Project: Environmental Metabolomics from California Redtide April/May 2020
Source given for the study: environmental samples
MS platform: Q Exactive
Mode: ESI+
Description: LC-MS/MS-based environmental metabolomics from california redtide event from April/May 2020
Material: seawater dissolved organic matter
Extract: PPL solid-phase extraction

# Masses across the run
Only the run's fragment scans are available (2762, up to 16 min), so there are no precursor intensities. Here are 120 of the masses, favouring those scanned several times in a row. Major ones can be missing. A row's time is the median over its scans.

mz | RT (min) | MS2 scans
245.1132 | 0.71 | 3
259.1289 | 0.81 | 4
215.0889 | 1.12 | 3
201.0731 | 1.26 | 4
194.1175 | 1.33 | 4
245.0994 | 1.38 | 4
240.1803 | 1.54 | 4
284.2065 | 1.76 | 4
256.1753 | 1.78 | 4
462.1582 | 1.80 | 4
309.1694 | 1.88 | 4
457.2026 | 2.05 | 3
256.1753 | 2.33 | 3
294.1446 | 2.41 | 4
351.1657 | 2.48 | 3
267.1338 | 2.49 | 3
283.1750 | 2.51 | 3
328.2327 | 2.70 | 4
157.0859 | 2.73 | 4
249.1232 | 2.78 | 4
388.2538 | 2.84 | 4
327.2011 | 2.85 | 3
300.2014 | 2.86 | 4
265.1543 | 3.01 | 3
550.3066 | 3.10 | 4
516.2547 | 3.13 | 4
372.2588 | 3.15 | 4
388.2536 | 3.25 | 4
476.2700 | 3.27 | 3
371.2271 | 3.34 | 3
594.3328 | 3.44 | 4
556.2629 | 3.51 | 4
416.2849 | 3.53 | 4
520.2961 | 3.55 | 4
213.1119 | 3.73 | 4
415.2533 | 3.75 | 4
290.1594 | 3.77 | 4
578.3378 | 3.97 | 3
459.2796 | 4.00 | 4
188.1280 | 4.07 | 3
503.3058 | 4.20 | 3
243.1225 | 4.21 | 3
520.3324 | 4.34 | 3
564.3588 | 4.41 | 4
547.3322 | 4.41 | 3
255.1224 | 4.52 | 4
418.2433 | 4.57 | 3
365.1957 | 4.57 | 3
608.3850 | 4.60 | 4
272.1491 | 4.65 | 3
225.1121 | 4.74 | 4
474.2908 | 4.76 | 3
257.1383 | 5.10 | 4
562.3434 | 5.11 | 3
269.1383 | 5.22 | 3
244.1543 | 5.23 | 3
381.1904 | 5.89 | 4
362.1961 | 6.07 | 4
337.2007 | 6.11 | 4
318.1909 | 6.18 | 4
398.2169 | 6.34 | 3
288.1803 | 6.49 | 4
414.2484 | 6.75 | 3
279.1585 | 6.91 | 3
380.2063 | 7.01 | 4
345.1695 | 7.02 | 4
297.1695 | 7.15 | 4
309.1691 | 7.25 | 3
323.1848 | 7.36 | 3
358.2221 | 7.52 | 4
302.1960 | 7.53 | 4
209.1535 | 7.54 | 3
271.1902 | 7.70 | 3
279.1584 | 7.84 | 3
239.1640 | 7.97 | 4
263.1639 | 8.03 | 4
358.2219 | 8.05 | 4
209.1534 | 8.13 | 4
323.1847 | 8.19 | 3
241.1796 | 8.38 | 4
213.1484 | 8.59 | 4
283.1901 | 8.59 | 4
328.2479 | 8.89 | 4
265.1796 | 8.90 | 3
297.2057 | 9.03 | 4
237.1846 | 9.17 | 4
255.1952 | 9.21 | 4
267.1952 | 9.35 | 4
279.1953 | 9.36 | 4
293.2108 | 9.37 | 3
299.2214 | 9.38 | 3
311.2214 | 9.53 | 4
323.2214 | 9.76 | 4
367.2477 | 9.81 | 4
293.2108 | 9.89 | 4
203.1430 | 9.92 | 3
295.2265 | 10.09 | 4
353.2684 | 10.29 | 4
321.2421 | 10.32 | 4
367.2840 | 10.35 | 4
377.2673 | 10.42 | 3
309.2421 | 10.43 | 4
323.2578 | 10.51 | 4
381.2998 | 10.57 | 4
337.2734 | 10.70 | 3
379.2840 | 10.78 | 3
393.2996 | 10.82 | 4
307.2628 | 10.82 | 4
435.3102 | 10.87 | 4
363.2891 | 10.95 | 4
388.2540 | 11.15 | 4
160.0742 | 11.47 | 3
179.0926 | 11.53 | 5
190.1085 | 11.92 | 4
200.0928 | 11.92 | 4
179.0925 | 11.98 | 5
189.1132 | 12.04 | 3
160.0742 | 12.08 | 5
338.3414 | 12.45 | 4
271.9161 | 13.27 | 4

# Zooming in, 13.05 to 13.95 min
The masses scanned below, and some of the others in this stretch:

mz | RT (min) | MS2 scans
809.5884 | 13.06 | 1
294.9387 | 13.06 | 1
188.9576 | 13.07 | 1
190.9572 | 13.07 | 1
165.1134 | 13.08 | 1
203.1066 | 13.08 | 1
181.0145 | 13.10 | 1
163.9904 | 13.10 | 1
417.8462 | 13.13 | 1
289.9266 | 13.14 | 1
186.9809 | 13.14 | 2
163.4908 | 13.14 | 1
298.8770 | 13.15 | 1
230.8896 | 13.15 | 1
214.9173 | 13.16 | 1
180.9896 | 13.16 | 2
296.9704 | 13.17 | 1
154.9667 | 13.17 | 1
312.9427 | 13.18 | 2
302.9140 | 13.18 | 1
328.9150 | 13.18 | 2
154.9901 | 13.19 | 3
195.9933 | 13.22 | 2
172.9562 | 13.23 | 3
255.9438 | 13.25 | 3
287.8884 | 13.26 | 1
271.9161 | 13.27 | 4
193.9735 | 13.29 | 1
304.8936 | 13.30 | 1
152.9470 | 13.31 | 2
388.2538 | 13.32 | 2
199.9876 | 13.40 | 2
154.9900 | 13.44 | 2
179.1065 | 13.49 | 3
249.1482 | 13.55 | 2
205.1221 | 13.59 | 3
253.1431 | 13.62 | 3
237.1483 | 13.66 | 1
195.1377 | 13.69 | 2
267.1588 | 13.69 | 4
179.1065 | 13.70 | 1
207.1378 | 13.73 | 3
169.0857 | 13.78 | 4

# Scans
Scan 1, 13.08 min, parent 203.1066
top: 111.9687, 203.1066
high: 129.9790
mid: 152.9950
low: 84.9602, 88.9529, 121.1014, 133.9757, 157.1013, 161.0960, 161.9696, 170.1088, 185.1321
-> Ion formula probably C13H15O2+. Another ion of the same compound would help confirm this. Some main peaks are unassigned, so the spectrum may be mixed.

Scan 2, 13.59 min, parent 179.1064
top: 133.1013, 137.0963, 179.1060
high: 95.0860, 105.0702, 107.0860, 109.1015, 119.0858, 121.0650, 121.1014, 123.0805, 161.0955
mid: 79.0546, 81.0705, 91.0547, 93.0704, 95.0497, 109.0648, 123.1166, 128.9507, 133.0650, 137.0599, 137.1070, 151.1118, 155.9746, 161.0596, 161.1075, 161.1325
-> Composition C11H15O2+; not identified further. (p = 1.00) Likely class: Organooxygen compounds. May be an in-source fragment.

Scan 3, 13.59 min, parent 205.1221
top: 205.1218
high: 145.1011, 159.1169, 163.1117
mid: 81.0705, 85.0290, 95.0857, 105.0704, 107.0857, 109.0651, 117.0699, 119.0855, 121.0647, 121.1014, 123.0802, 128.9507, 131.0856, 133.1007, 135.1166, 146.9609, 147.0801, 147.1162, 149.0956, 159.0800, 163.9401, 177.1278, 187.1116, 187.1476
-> Assigned ions: 187.1116 C13H15O+, 163.1117 C11H15O+, 159.1169 C12H15+, 145.1011 C11H13+, 131.0856 C10H11+, 119.0855 C9H11+. Composition C13H17O2+; not identified further. (p = 0.99)

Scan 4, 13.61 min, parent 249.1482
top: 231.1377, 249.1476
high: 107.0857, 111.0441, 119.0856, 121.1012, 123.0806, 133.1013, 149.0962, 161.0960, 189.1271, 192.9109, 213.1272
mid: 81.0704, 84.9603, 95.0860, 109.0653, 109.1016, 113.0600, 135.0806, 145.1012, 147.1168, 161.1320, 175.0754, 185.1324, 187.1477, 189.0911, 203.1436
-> Composition C15H21O3+; not identified further. (p = 1.00)

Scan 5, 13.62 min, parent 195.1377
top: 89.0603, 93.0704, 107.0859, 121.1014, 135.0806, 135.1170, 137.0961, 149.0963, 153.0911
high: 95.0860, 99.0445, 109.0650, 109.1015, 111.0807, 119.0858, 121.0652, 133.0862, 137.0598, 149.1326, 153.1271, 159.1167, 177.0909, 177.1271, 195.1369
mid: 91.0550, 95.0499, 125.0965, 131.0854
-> Likely formula C12H18O2 ([M+H]+, ion C12H19O2+). (p = 0.78)

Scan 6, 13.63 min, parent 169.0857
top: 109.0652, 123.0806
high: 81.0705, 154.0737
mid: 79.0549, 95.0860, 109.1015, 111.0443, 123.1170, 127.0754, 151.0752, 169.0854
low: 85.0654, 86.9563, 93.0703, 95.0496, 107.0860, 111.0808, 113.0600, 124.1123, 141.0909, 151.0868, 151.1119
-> Likely formula C9H12O3 ([M+H]+, ion C9H13O3+). (p = 0.91).
Candidates for C9H12O3 [M+H]+, with the chance of each:
  3-methyl-2-(3-oxobutyl)-2H-furan-5-one, CC(=O)CCC1OC(=O)C=C1C, p=11%
  3,5-dimethyl-5-(2-oxopropyl)furan-2-one, CC(=O)CC1(C)C=C(C)C(=O)O1, p=10%
  CC(=O)CCC1=C(C)COC1=O (in silico), p=5%
  not listed, p=74%

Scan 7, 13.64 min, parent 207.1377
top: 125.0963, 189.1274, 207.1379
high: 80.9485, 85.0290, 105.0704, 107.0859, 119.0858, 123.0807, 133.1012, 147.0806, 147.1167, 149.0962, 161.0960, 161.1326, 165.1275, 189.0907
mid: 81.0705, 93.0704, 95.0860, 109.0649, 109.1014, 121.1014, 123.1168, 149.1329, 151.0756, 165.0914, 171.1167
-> Composition C13H19O2+; not identified further. (p = 1.00)

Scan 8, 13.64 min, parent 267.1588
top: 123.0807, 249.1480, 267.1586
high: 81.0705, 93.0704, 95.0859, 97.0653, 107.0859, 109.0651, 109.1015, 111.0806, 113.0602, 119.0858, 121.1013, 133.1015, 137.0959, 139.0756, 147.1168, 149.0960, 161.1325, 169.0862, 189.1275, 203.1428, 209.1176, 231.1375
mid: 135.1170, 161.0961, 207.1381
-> Composition C15H23O4+; not identified further. (p = 1.00)

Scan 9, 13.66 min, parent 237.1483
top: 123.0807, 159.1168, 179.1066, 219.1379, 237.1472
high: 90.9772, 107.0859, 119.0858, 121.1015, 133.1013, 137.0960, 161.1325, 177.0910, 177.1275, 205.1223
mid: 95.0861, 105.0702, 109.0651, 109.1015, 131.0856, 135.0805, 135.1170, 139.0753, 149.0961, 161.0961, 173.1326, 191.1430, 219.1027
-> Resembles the [M+H-H2O]+ spectrum of Walleminone (C=C1CC(O)C(O)C(C)C(=O)CC2C1CC2(C)C, m/z 235.1693); the precursor differs by +O -CH2. Ion formula C14H21O3+. The link is tentative.

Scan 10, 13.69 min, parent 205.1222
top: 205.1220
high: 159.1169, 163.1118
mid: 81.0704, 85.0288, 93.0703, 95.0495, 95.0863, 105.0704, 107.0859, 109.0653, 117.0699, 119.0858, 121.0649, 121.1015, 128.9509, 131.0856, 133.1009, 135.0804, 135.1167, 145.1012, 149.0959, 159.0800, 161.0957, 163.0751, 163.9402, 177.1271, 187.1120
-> Composition C13H17O2+; not identified further. (p = 1.00)

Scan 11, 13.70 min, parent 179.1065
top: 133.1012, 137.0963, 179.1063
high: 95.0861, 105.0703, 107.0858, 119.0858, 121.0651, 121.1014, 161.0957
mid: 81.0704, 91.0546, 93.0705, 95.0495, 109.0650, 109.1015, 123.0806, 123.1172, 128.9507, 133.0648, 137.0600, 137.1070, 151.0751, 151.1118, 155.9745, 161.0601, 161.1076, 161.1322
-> Composition C11H15O2+; not identified further. (p = 1.00) Likely class: Organooxygen compounds. May be an in-source fragment.

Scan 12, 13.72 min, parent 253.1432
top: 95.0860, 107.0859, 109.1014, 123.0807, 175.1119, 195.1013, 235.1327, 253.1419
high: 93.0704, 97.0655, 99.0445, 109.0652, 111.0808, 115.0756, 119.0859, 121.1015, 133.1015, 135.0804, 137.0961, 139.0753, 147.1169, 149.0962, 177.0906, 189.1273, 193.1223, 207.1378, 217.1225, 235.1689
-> Fragment formulas: 235.1327 C14H19O3+, 195.1013 C11H15O3+, 175.1119 C12H15O+, 109.1014 C8H13+, 107.0859 C8H11+, 95.0860 C7H11+. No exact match. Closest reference: artemisinin, CC1CCC2C(C)C(=O)OC3OC4(C)CCC1C32OO4 ([M+H-H2O]+ 265.1434), shifted by -12.0000 (-C). That gives C14H21O4+. The link is tentative.

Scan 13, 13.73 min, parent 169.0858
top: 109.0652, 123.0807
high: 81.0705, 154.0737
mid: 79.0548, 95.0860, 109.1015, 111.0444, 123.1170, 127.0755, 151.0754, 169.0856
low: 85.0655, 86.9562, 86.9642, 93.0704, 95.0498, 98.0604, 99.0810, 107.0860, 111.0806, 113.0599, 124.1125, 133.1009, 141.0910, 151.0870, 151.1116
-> Composition C9H13O3+; not identified further. (p = 1.00)

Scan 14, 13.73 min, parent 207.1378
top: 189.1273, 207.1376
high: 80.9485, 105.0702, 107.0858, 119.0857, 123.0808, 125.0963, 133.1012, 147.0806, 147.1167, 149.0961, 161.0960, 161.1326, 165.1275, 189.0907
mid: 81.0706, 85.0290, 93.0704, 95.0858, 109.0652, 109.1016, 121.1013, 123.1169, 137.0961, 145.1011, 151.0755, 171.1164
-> Composition C13H19O2+; not identified further. (p = 1.00)

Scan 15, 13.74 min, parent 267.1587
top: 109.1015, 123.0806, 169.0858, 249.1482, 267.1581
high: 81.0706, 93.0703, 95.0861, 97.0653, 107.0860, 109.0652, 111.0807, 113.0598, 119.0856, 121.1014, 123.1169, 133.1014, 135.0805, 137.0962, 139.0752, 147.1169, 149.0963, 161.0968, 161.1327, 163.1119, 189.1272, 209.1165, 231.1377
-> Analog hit: Isopetasol | CC(C)=C1CC2(C)C(=CC1=O)CCC(O)C2C | [M+H]+ | delta +31.9898 | +O2. So [M+H]+ of C15H22O4. The link is tentative.

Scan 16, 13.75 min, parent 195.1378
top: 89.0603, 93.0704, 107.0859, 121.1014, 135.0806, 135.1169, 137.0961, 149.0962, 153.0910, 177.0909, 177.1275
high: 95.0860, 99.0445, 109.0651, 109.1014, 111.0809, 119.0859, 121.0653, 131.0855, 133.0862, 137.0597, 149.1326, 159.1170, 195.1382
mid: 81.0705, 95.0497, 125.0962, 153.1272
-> Fragments: 153.0910 C9H13O2+, 107.0859 C8H11+, 93.0704 C7H9+. Composition C12H19O2+; not identified further. (p = 1.00)

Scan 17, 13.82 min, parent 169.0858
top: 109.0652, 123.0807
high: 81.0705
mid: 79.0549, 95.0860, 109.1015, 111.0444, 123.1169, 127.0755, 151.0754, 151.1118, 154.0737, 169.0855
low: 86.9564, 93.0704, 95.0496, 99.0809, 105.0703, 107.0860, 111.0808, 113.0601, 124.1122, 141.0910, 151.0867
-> Assigned product ions: 111.0444 C6H7O2+, 109.0652 C7H9O+, 95.0860 C7H11+, 81.0705 C6H9+. Composition C9H13O3+; not identified further. (p = 1.00)

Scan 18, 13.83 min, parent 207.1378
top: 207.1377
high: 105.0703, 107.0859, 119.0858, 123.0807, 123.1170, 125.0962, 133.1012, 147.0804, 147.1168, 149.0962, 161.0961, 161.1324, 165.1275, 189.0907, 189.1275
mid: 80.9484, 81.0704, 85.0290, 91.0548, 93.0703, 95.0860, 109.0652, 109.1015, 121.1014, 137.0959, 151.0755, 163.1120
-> Peaks explained: 189.1275 C13H17O+, 161.0961 C11H13O+, 125.0962 C8H13O+, 119.0858 C9H11+. Composition C13H19O2+; not identified further. (p = 1.00)

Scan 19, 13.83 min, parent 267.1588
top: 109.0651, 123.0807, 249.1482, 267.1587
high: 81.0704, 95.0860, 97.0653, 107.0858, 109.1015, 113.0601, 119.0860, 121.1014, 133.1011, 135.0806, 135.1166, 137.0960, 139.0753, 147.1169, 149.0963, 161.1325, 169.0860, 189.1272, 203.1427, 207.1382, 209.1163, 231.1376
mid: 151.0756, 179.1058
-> Assigned ions: 249.1482 C15H21O3+, 109.0651 C7H9O+. Composition C15H23O4+; not identified further. (p = 1.00)

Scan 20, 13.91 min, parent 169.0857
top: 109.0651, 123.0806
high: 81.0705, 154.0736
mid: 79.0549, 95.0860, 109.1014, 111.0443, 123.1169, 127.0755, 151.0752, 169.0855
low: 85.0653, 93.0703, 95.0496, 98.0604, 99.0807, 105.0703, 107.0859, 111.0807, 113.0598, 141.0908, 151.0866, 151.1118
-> Fragments: 111.0443 C6H7O2+, 109.0651 C7H9O+, 81.0705 C6H9+. Composition C9H13O3+; not identified further. (p = 1.00)

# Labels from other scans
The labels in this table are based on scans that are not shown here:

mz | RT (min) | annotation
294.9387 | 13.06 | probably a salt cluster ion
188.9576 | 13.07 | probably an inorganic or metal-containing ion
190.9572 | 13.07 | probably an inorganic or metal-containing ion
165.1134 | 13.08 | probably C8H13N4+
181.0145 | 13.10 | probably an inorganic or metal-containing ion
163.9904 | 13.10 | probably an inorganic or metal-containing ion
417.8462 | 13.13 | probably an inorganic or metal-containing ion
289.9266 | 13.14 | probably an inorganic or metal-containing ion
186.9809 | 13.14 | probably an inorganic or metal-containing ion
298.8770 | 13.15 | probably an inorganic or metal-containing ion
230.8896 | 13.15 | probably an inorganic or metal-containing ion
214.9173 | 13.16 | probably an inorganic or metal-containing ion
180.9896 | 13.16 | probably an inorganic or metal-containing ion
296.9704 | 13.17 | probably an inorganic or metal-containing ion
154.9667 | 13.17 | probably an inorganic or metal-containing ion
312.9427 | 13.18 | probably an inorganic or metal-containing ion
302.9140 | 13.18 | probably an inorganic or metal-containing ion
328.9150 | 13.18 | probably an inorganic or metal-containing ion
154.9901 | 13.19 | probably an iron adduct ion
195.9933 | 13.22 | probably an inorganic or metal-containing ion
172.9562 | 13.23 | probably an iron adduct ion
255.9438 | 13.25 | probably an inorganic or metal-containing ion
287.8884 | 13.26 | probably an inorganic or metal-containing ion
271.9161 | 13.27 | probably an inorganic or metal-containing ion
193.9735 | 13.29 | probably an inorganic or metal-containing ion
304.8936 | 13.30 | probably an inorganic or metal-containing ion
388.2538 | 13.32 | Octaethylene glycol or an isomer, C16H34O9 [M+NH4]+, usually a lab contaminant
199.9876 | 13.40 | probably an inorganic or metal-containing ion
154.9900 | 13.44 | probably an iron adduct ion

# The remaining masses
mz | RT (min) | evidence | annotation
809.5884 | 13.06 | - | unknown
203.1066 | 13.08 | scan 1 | tentatively C13H15O2+ (the spectrum may be mixed)
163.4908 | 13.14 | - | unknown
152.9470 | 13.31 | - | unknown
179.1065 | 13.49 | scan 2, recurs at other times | C11H15O2+ (perhaps background, or a peak's tail)
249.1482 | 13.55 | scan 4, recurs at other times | C15H21O3+ (perhaps background, or a peak's tail)
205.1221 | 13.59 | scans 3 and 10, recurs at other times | C13H17O2+ (perhaps background, or a peak's tail)
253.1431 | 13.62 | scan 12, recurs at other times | C14H21O4+ (perhaps background, or a peak's tail)
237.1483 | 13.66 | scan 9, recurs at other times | C14H21O3+ (perhaps background, or a peak's tail)
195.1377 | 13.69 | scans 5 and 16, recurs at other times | probably C12H18O2 [M+H]+ (perhaps background, or a peak's tail)
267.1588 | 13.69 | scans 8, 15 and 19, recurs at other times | probably C15H22O4 [M+H]+ (perhaps background, or a peak's tail)
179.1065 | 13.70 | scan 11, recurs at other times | C11H15O2+ (perhaps background, or a peak's tail)
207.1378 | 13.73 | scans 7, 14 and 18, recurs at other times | C13H19O2+ (perhaps background, or a peak's tail)
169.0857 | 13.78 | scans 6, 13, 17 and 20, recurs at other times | probably C9H12O3 [M+H]+ (perhaps background, or a peak's tail)